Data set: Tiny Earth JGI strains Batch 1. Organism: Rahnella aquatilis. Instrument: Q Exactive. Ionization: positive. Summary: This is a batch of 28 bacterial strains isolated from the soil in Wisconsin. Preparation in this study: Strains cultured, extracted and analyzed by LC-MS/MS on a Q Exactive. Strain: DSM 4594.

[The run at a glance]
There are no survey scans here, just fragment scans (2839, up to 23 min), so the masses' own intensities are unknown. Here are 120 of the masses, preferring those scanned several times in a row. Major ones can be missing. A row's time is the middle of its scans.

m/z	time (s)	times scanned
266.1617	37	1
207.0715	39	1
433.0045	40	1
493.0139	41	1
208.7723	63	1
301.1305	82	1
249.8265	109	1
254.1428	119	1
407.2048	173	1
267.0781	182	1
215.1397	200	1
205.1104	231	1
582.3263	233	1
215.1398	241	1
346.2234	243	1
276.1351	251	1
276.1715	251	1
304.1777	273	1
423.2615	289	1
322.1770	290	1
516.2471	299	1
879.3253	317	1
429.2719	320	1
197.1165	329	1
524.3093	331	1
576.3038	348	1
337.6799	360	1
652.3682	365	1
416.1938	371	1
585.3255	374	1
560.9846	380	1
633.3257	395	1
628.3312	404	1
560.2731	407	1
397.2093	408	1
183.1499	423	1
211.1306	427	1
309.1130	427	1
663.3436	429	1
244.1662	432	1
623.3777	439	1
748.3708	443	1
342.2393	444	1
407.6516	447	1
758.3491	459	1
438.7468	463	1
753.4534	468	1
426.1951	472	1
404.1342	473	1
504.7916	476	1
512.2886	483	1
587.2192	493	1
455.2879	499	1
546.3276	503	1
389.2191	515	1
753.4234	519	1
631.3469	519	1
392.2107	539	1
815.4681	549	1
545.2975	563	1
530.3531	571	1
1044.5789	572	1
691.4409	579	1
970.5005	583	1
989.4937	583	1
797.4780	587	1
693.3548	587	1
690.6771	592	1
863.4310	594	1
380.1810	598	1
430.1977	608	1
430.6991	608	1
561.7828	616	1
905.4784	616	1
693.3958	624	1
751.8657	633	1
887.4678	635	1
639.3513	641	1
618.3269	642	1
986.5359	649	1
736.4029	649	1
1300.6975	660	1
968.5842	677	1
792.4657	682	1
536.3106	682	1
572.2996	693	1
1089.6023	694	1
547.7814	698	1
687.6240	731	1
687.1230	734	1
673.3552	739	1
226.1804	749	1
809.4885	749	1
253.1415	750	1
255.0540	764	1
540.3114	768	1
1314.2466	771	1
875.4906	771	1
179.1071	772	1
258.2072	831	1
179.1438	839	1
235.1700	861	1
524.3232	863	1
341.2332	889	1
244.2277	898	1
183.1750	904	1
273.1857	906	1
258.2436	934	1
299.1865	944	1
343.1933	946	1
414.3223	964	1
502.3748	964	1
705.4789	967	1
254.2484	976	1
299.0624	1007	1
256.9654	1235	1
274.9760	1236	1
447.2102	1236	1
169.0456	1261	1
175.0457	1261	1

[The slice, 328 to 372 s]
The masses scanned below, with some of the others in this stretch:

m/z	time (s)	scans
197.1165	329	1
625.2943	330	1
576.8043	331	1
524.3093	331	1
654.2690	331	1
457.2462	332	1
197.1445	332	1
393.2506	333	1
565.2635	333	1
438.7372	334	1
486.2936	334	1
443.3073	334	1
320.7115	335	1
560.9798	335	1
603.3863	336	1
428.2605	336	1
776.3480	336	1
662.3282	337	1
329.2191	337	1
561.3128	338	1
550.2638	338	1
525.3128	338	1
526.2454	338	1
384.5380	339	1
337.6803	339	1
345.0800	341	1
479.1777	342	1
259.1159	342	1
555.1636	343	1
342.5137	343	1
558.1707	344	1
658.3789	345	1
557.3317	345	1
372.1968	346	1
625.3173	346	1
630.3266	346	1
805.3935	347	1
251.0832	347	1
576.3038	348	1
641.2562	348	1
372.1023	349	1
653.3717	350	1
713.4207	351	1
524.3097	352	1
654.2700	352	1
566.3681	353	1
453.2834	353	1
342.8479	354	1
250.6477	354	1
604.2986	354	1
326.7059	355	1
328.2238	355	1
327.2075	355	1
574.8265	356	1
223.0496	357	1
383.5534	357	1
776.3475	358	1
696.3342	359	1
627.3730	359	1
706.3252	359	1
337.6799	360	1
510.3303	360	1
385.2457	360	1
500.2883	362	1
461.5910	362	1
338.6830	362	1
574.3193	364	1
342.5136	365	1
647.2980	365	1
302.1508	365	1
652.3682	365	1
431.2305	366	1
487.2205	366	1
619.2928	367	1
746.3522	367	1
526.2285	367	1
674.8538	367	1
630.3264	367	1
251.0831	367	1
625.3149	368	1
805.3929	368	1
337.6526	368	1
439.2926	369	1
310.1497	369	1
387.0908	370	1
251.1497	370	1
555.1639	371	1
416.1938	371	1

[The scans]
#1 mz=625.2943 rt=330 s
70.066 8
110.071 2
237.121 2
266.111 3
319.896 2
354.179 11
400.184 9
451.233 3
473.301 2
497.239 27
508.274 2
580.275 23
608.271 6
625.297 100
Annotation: Low-mass fragments fit 110.071 C5H8N3+, 70.066 C4H8N+.

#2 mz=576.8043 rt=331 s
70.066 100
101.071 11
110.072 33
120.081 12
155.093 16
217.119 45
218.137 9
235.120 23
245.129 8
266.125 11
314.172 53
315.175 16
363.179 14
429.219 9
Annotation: Low-mass fragments fit 155.093 C6H11N4O+, 120.081 C8H10N+, 110.072 C5H8N3+, 101.071 C4H9N2O+.

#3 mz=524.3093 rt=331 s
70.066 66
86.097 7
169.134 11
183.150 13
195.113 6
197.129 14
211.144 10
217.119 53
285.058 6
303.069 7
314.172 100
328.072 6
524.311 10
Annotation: C25H42N5O7+; most likely C25H41N5O7 as [M+H]+. No structure assigned. Likely class: Polypeptides.
Peaks: 70.066 C4H8N+ | 86.097 C5H12N+ | 169.134 C9H17N2O+ | 183.150 C10H19N2O+ | 195.113 C10H15N2O2+ | 197.129 C10H17N2O2+ | 211.144 C11H19N2O2+ | 217.119 C9H17N2O4+ | 314.172 C14H24N3O5+ | 524.311 C25H42N5O7+ (precursor)
Ranked candidates for C25H41N5O7 [M+H]+: CCC(C)C(NC(=O)C1CCCN1)C(=O)N1CCCC1C(=O)N1CCCC1C(=O)NC(C(=O)O)C(C)O (in silico) 13% | other 87%

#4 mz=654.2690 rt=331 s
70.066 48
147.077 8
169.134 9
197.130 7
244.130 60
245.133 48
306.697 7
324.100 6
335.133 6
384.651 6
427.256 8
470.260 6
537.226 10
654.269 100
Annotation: Low-mass fragments fit 169.134 C9H17N2O+, 147.077 C5H11N2O3+.

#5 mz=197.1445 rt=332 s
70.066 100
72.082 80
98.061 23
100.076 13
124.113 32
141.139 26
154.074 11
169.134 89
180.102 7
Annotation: Unknown.

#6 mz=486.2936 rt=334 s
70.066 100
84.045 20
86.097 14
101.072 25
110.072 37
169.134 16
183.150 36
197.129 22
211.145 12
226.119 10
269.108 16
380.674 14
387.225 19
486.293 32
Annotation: C22H40N5O7+; most likely C22H39N5O7 as [M+H]+. No structure assigned.
Peaks: 70.066 C4H8N+ | 84.045 C4H6NO+ | 86.097 C5H12N+ | 101.072 C4H9N2O+ | 110.072 C5H8N3+ | 169.134 C9H17N2O+ | 183.150 C10H19N2O+ | 197.129 C10H17N2O2+ | 211.145 C11H19N2O2+ | 226.119 C10H16N3O3+ | 387.225 C17H31N4O6+ (C5H9NO lost) | 486.293 C22H40N5O7+ (precursor)

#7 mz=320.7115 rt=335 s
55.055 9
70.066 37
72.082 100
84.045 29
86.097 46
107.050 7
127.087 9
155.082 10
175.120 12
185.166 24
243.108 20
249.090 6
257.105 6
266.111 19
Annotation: Low-mass fragments fit 107.050 C7H7O+, 86.097 C5H12N+.

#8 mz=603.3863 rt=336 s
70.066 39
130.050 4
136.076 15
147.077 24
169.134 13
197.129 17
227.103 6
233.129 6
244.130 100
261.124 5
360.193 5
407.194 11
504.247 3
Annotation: Low-mass fragments fit 169.134 C9H17N2O+, 147.077 C5H11N2O3+, 136.076 C8H10NO+.

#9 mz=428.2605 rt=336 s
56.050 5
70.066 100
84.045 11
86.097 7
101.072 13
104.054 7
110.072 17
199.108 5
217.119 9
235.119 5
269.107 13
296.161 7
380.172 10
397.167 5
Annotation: Low-mass fragments fit 110.072 C5H8N3+, 101.072 C4H9N2O+, 86.097 C5H12N+, 84.045 C4H6NO+.

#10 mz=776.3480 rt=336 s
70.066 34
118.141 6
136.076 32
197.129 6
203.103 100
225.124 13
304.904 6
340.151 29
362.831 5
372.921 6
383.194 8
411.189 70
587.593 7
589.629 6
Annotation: C35H50N7O13+; most likely C35H49N7O13 as [M+H]+. No structure assigned. Likely class: Polypeptides.
Peaks: 70.066 C4H8N+ | 136.076 C8H10NO+ | 197.129 C10H17N2O2+ | 203.103 C8H15N2O4+ | 225.124 C11H17N2O3+ | 340.151 C15H22N3O6+ | 383.194 C17H27N4O6+
Ranked candidates for C35H49N7O13 [M+H]+: CC(C)CC(NC(=O)C1CCC(=O)N1)C(=O)NC(CC(=O)O)C(=O)NC(C)C(=O)NC(Cc1ccc(O)cc1)C(=O)N1CCCC1C(=O)NC(CO)C(=O)O (in silico) 13% | CCC(C)C(NC(=O)C1CCC(=O)N1)C(=O)NC(CC(=O)O)C(=O)NC(C)C(=O)NC(Cc1ccc(O)cc1)C(=O)N1CCCC1C(=O)NC(CO)C(=O)O (in silico) 5% | other 82%

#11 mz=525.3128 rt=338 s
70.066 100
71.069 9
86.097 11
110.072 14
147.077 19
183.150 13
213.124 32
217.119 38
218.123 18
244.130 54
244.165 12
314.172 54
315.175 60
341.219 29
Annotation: C25H42N5O7+; most likely C25H41N5O7 as [M+H]+. No structure assigned. Likely class: Polypeptides. The selected precursor is its M+1 isotope peak.

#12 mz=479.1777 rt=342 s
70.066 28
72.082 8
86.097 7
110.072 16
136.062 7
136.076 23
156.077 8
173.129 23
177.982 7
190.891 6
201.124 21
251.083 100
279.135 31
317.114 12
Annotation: Low-mass fragments fit 173.129 C8H17N2O2+, 156.077 C6H10N3O2+, 136.076 C8H10NO+, 136.062 C5H6N5+, 110.072 C5H8N3+.

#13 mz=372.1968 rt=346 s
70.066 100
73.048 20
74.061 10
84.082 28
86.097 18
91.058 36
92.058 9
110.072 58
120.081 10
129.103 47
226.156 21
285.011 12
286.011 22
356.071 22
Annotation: Low-mass fragments fit 129.103 C6H13N2O+, 120.081 C8H10N+, 110.072 C5H8N3+, 86.097 C5H12N+.

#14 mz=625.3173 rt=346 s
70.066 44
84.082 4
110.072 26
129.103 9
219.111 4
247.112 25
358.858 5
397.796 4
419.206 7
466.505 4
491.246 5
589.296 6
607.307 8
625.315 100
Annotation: Precursor loses H2O to 607.307, 2 H2O to 589.296. Low-mass fragments fit 129.103 C6H13N2O+, 110.072 C5H8N3+.

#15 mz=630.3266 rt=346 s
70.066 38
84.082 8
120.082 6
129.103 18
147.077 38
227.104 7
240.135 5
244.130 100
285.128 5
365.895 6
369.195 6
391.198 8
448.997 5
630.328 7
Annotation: C30H44N7O8+; most likely C30H43N7O8 as [M+H]+. No structure assigned. Likely class: Polypeptides.
Peaks: 70.066 C4H8N+ | 84.082 C5H10N+ | 120.082 C8H10N+ | 129.103 C6H13N2O+ | 147.077 C5H11N2O3+ | 227.104 C10H15N2O4+ | 240.135 C11H18N3O3+ | 244.130 C10H18N3O4+ | 285.128 C21H17O+ | 630.328 C30H44N7O8+ (precursor)
Ranked candidates for C30H43N7O8 [M+H]+: NCCCCC(NC(=O)C1CCC(=O)N1)C(=O)NC(Cc1ccccc1)C(=O)N1CCCC1C(=O)NC(CCC(N)=O)C(=O)O (in silico) 23% | other 77%

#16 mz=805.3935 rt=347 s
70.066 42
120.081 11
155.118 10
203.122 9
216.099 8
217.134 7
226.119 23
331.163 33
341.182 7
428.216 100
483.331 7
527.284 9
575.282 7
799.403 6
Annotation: Low-mass fragments fit 155.118 C8H15N2O+, 120.081 C8H10N+.

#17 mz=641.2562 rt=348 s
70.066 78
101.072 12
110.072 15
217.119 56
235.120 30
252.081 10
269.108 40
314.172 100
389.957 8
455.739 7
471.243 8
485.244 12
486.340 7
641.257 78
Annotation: Low-mass fragments fit 110.072 C5H8N3+, 101.072 C4H9N2O+.

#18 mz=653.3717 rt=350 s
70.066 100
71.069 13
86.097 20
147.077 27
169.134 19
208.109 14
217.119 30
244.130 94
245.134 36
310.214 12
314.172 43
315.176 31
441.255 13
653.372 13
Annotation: C30H50N7O9+; most likely C30H49N7O9 as [M+H]+. No structure assigned. Likely class: Polypeptides. The selected precursor is its M+1 isotope peak.

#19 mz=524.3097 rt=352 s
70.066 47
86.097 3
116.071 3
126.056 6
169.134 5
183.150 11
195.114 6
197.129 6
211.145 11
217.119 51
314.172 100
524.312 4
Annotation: C25H42N5O7+; most likely C25H41N5O7 as [M+H]+. No structure assigned. Likely class: Polypeptides.
Peaks: 70.066 C4H8N+ | 126.056 C6H8NO2+ | 169.134 C9H17N2O+ | 183.150 C10H19N2O+ | 195.114 C10H15N2O2+ | 197.129 C10H17N2O2+ | 211.145 C11H19N2O2+ | 217.119 C9H17N2O4+ | 314.172 C14H24N3O5+ | 524.312 C25H42N5O7+ (precursor)
Ranked candidates for C25H41N5O7 [M+H]+: CCC(C)C(NC(=O)C1CCCN1)C(=O)N1CCCC1C(=O)N1CCCC1C(=O)NC(C(=O)O)C(C)O (in silico) 13% | other 87%

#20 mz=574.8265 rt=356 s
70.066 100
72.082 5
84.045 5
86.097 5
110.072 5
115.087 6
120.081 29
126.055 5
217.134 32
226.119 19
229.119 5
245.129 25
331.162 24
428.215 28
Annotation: Low-mass fragments fit 120.081 C8H10N+, 115.087 C5H11N2O+, 110.072 C5H8N3+, 84.045 C4H6NO+.

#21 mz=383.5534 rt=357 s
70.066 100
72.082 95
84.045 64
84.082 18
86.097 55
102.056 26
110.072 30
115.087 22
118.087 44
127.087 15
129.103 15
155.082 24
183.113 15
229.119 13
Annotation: Low-mass fragments fit 155.082 C7H11N2O2+, 129.103 C6H13N2O+, 127.087 C6H11N2O+, 118.087 C5H12NO2+, 115.087 C5H11N2O+, 110.072 C5H8N3+, 102.056 C4H8NO2+, 86.097 C5H12N+, 84.082 C5H10N+.

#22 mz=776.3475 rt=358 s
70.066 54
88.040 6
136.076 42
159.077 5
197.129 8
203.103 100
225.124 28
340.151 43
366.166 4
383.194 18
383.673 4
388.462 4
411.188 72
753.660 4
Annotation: C35H50N7O13+; most likely C35H49N7O13 as [M+H]+. No structure assigned. Likely class: Polypeptides.
Peaks: 70.066 C4H8N+ | 88.040 C3H6NO2+ | 136.076 C8H10NO+ | 159.077 C6H11N2O3+ | 197.129 C10H17N2O2+ | 203.103 C8H15N2O4+ | 225.124 C11H17N2O3+ | 340.151 C15H22N3O6+
Ranked candidates for C35H49N7O13 [M+H]+: CC(C)CC(NC(=O)C1CCC(=O)N1)C(=O)NC(CC(=O)O)C(=O)NC(C)C(=O)NC(Cc1ccc(O)cc1)C(=O)N1CCCC1C(=O)NC(CO)C(=O)O (in silico) 10% | other 90%

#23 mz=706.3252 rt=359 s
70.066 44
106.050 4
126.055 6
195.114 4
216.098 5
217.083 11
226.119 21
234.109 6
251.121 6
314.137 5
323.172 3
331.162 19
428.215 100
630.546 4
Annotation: C32H48N7O9S+; most likely C32H47N7O9S as [M+H]+. No structure assigned. Likely class: Polypeptides.
Peaks: 70.066 C4H8N+ | 106.050 C3H8NO3+ | 126.055 C6H8NO2+ | 217.083 C8H13N2O5+ | 226.119 C10H16N3O3+ | 234.109 C8H16N3O5+ | 314.137 C14H16N7O2+ | 331.162 C13H23N4O6+ | 428.215 C18H30N5O7+
Ranked candidates for C32H47N7O9S [M+H]+: CSCCC(NC(=O)C(N)Cc1ccccc1)C(=O)N1CCCC1C(=O)N1CCCC1C(=O)NC(CCC(N)=O)C(=O)NC(CO)C(=O)O (in silico) 8% | CSCCC(N)C(=O)NC(Cc1ccccc1)C(=O)N1CCCC1C(=O)N1CCCC1C(=O)NC(CCC(N)=O)C(=O)NC(CO)C(=O)O (in silico) 4% | other 88%

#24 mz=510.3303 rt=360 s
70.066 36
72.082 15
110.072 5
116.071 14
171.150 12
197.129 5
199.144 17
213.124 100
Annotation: [M+H]+ of C25H43N5O6; a weak lead is CC(C)C(N)C(=O)NC(C(=O)NC(C(=O)N1CCCC1C(=O)N1CCCC1C(=O)O)C(C)C)C(C)C or something close to it. Likely class: Polypeptides.
Peaks: 70.066 C4H8N+ | 72.082 C4H10N+ | 110.072 C5H8N3+ | 116.071 C5H10NO2+ | 171.150 C9H19N2O+ | 197.129 C10H17N2O2+ | 199.144 C10H19N2O2+ | 213.124 C10H17N2O3+

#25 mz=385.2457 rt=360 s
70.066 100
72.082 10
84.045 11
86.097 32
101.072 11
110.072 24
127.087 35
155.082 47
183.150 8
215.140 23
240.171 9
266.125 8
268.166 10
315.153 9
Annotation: C18H33N4O5+; most likely C18H32N4O5 as [M+H]+. No structure assigned. Likely class: Polypeptides.
Peaks: 70.066 C4H8N+ | 72.082 C4H10N+ | 84.045 C4H6NO+ | 86.097 C5H12N+ | 101.072 C4H9N2O+ | 110.072 C5H8N3+ | 127.087 C6H11N2O+ | 155.082 C7H11N2O2+ | 183.150 C10H19N2O+ | 215.140 C10H19N2O3+ | 240.171 C12H22N3O2+ | 268.166 C13H22N3O3+

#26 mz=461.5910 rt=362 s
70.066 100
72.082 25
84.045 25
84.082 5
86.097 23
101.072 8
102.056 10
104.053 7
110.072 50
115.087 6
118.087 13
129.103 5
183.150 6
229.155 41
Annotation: Low-mass fragments fit 129.103 C6H13N2O+, 118.087 C5H12NO2+, 115.087 C5H11N2O+, 110.072 C5H8N3+, 102.056 C4H8NO2+, 101.072 C4H9N2O+, 86.097 C5H12N+.

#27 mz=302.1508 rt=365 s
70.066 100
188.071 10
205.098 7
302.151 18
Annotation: [M+H]+ of C16H19N3O3; a weak lead is prolyltryptophan, O=C(O)C(Cc1c[nH]c2ccccc12)NC(=O)C1CCCN1 or something close to it. Likely class: Carboxylic acids and derivatives.
Peaks: 70.066 C4H8N+ | 188.071 C11H10NO2+ | 205.098 C11H13N2O2+ (C5H7NO lost) | 302.151 C16H20N3O3+ (precursor)
Ranked candidates for C16H19N3O3 [M+H]+: prolyltryptophan, O=C(O)C(Cc1c[nH]c2ccccc12)NC(=O)C1CCCN1 44% | other 56%

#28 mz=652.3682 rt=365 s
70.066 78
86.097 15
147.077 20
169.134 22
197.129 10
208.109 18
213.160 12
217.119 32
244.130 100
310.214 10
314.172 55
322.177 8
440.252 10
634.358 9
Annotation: C30H50N7O9+; most likely C30H49N7O9 as [M+H]+. No structure assigned. Likely class: Polypeptides.
Peaks: 70.066 C4H8N+ | 86.097 C5H12N+ | 147.077 C5H11N2O3+ | 169.134 C9H17N2O+ | 197.129 C10H17N2O2+ | 208.109 C10H14N3O2+ | 213.160 C11H21N2O2+ | 217.119 C9H17N2O4+ | 244.130 C10H18N3O4+ | 310.214 C16H28N3O3+ | 314.172 C14H24N3O5+ | 322.177 C16H24N3O4+ | 440.252 C20H34N5O6+ | 634.358 C30H48N7O8+ (H2O lost)

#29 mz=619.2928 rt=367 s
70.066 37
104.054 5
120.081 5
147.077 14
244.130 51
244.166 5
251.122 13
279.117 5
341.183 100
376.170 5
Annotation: C29H43N6O7S+; most likely C29H42N6O7S as [M+H]+. No structure assigned. Likely class: Polypeptides.
Peaks: 70.066 C4H8N+ | 104.054 C4H10NS+ | 120.081 C8H10N+ | 147.077 C5H11N2O3+ | 244.130 C10H18N3O4+ | 244.166 C11H22N3O3+ | 251.122 C13H19N2OS+ | 341.183 C15H25N4O5+ | 376.170 C19H26N3O3S+
Ranked candidates for C29H42N6O7S [M+H]+: CSCCC(N)C(=O)NC(Cc1ccccc1)C(=O)N1CCCC1C(=O)N1CCCC1C(=O)NC(CCC(N)=O)C(=O)O (in silico) 23% | other 77%

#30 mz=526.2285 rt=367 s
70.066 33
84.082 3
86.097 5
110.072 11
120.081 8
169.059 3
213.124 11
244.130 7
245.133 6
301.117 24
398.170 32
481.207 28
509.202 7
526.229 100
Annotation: C24H33N5NaO7+; most likely C24H33N5O7 as [M+Na]+. No structure assigned.
Peaks: 70.066 C4H8N+ | 84.082 C5H10N+ | 86.097 C5H12N+ | 110.072 C5H8N3+ | 120.081 C8H10N+ | 169.059 C5H10N2NaO3+ | 213.124 C10H17N2O3+ | 244.130 C10H18N3O4+ | 245.133 C19H17+ | 301.117 C14H18N2NaO4+ | 398.170 C19H25N3NaO5+ | 481.207 C23H30N4NaO6+ (CH3NO lost) | 509.202 C24H30N4NaO7+ (NH3 lost) | 526.229 C24H33N5NaO7+ (precursor)

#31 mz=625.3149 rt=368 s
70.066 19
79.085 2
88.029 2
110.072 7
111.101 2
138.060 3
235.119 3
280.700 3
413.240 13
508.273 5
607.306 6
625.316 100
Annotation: Precursor loses H2O to 607.306. Low-mass fragments fit 110.072 C5H8N3+.

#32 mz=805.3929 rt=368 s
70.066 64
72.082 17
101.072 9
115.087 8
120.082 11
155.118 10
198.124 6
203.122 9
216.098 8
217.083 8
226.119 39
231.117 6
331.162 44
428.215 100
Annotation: C37H57N8O10S+; most likely C37H56N8O10S as [M+H]+. No structure assigned. Likely class: Polypeptides.
Peaks: 70.066 C4H8N+ | 72.082 C4H10N+ | 101.072 C4H9N2O+ | 115.087 C5H11N2O+ | 120.082 C8H10N+ | 155.118 C8H15N2O+ | 198.124 C9H16N3O2+ | 203.122 C9H19N2OS+ | 216.098 C8H14N3O4+ | 226.119 C10H16N3O3+ | 428.215 C18H30N5O7+
Ranked candidates for C37H56N8O10S [M+H]+: CSCCC(NC(=O)C(N)C(C)C)C(=O)NC(Cc1ccccc1)C(=O)N1CCCC1C(=O)N1CCCC1C(=O)NC(CCC(N)=O)C(=O)NC(CO)C(=O)O (in silico) 19% | other 81%

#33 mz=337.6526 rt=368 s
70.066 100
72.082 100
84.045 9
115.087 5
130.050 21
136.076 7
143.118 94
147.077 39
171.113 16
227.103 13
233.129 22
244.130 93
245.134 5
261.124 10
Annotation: Low-mass fragments fit 136.076 C8H10NO+, 130.050 C5H8NO3+, 84.045 C4H6NO+.

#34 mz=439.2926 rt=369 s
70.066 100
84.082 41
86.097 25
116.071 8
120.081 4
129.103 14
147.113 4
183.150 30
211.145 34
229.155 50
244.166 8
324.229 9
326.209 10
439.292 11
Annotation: C22H39N4O5+; most likely C22H38N4O5 as [M+H]+. No structure assigned. Likely class: Polypeptides.
Peaks: 70.066 C4H8N+ | 84.082 C5H10N+ | 86.097 C5H12N+ | 116.071 C5H10NO2+ | 120.081 C8H10N+ | 129.103 C6H13N2O+ | 147.113 C6H15N2O2+ | 183.150 C10H19N2O+ | 211.145 C11H19N2O2+ | 229.155 C11H21N2O3+ | 244.166 C11H22N3O3+ | 324.229 C17H30N3O3+ | 326.209 C16H28N3O4+ | 439.292 C22H39N4O5+ (precursor)

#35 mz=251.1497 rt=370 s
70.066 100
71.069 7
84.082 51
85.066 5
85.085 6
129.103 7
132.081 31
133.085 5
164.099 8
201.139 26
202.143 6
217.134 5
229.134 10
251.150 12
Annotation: Low-mass fragments fit 132.081 C9H10N+, 129.103 C6H13N2O+, 84.082 C5H10N+.

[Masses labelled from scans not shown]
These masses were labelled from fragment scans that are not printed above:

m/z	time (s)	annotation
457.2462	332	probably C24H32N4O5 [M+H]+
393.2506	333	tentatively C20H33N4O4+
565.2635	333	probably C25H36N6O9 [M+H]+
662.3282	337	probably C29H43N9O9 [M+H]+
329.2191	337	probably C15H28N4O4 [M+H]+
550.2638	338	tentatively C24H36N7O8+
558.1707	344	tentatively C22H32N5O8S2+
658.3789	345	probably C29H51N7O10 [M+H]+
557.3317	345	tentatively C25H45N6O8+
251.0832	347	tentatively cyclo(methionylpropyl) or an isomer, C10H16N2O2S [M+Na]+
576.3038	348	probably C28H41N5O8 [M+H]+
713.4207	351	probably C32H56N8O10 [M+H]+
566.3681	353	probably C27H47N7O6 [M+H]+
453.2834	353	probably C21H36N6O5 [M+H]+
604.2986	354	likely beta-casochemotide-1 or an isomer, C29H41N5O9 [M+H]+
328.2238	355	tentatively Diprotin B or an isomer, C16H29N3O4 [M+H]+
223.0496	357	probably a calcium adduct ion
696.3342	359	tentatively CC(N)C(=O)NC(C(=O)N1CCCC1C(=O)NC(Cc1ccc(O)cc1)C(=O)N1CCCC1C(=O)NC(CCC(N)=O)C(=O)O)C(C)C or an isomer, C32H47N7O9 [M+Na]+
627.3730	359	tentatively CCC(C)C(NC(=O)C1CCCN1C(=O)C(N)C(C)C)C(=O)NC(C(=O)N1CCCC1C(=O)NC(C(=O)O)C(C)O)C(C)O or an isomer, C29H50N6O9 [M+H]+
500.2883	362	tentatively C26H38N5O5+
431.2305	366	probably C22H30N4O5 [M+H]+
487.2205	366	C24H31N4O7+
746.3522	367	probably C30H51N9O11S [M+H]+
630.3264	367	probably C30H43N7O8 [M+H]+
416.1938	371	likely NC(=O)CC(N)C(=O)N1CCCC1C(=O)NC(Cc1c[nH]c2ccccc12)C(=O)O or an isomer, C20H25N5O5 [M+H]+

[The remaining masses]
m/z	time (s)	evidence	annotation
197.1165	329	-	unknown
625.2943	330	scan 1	unknown
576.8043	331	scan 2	unknown
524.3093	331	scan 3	probably C25H41N5O7 [M+H]+
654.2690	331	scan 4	unknown
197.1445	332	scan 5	unknown
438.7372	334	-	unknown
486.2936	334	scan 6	probably C22H39N5O7 [M+H]+
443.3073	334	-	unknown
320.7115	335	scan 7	unknown
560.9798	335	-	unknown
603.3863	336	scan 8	unknown
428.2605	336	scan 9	unknown
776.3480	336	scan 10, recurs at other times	probably C35H49N7O13 [M+H]+ (perhaps background, or a peak's tail)
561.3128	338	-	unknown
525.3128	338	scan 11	perhaps an isotope peak of C25H42N5O7+
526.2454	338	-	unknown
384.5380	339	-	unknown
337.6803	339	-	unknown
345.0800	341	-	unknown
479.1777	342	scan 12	unknown
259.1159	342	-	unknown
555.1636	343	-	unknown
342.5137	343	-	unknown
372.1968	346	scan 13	unknown
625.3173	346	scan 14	unknown
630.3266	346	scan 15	probably C30H43N7O8 [M+H]+
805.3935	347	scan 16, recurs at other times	unknown (perhaps background, or a peak's tail)
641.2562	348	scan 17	unknown
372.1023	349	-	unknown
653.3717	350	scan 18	perhaps an isotope peak of C30H50N7O9+
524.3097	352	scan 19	probably C25H41N5O7 [M+H]+
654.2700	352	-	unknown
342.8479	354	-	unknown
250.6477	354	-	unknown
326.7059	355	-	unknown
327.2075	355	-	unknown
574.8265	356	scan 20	unknown
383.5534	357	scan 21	unknown
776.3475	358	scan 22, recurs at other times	probably C35H49N7O13 [M+H]+ (perhaps background, or a peak's tail)
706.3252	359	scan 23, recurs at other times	probably C32H47N7O9S [M+H]+ (perhaps background, or a peak's tail)
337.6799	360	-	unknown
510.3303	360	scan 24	tentatively CC(C)C(N)C(=O)NC(C(=O)NC(C(=O)N1CCCC1C(=O)N1CCCC1C(=O)O)C(C)C)C(C)C or an isomer, C25H43N5O6 [M+H]+
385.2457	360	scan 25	probably C18H32N4O5 [M+H]+
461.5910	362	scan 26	unknown
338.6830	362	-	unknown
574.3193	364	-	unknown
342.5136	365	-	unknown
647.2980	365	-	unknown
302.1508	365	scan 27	tentatively prolyltryptophan or an isomer, C16H19N3O3 [M+H]+
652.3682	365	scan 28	probably C30H49N7O9 [M+H]+
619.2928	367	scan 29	probably C29H42N6O7S [M+H]+
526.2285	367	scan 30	probably C24H33N5O7 [M+Na]+
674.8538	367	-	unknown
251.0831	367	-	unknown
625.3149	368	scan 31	unknown
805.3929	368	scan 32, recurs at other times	probably C37H56N8O10S [M+H]+ (perhaps background, or a peak's tail)
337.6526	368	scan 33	unknown
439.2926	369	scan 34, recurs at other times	probably C22H38N4O5 [M+H]+ (perhaps background, or a peak's tail)
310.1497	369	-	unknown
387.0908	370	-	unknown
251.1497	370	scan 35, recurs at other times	unknown (perhaps background, or a peak's tail)
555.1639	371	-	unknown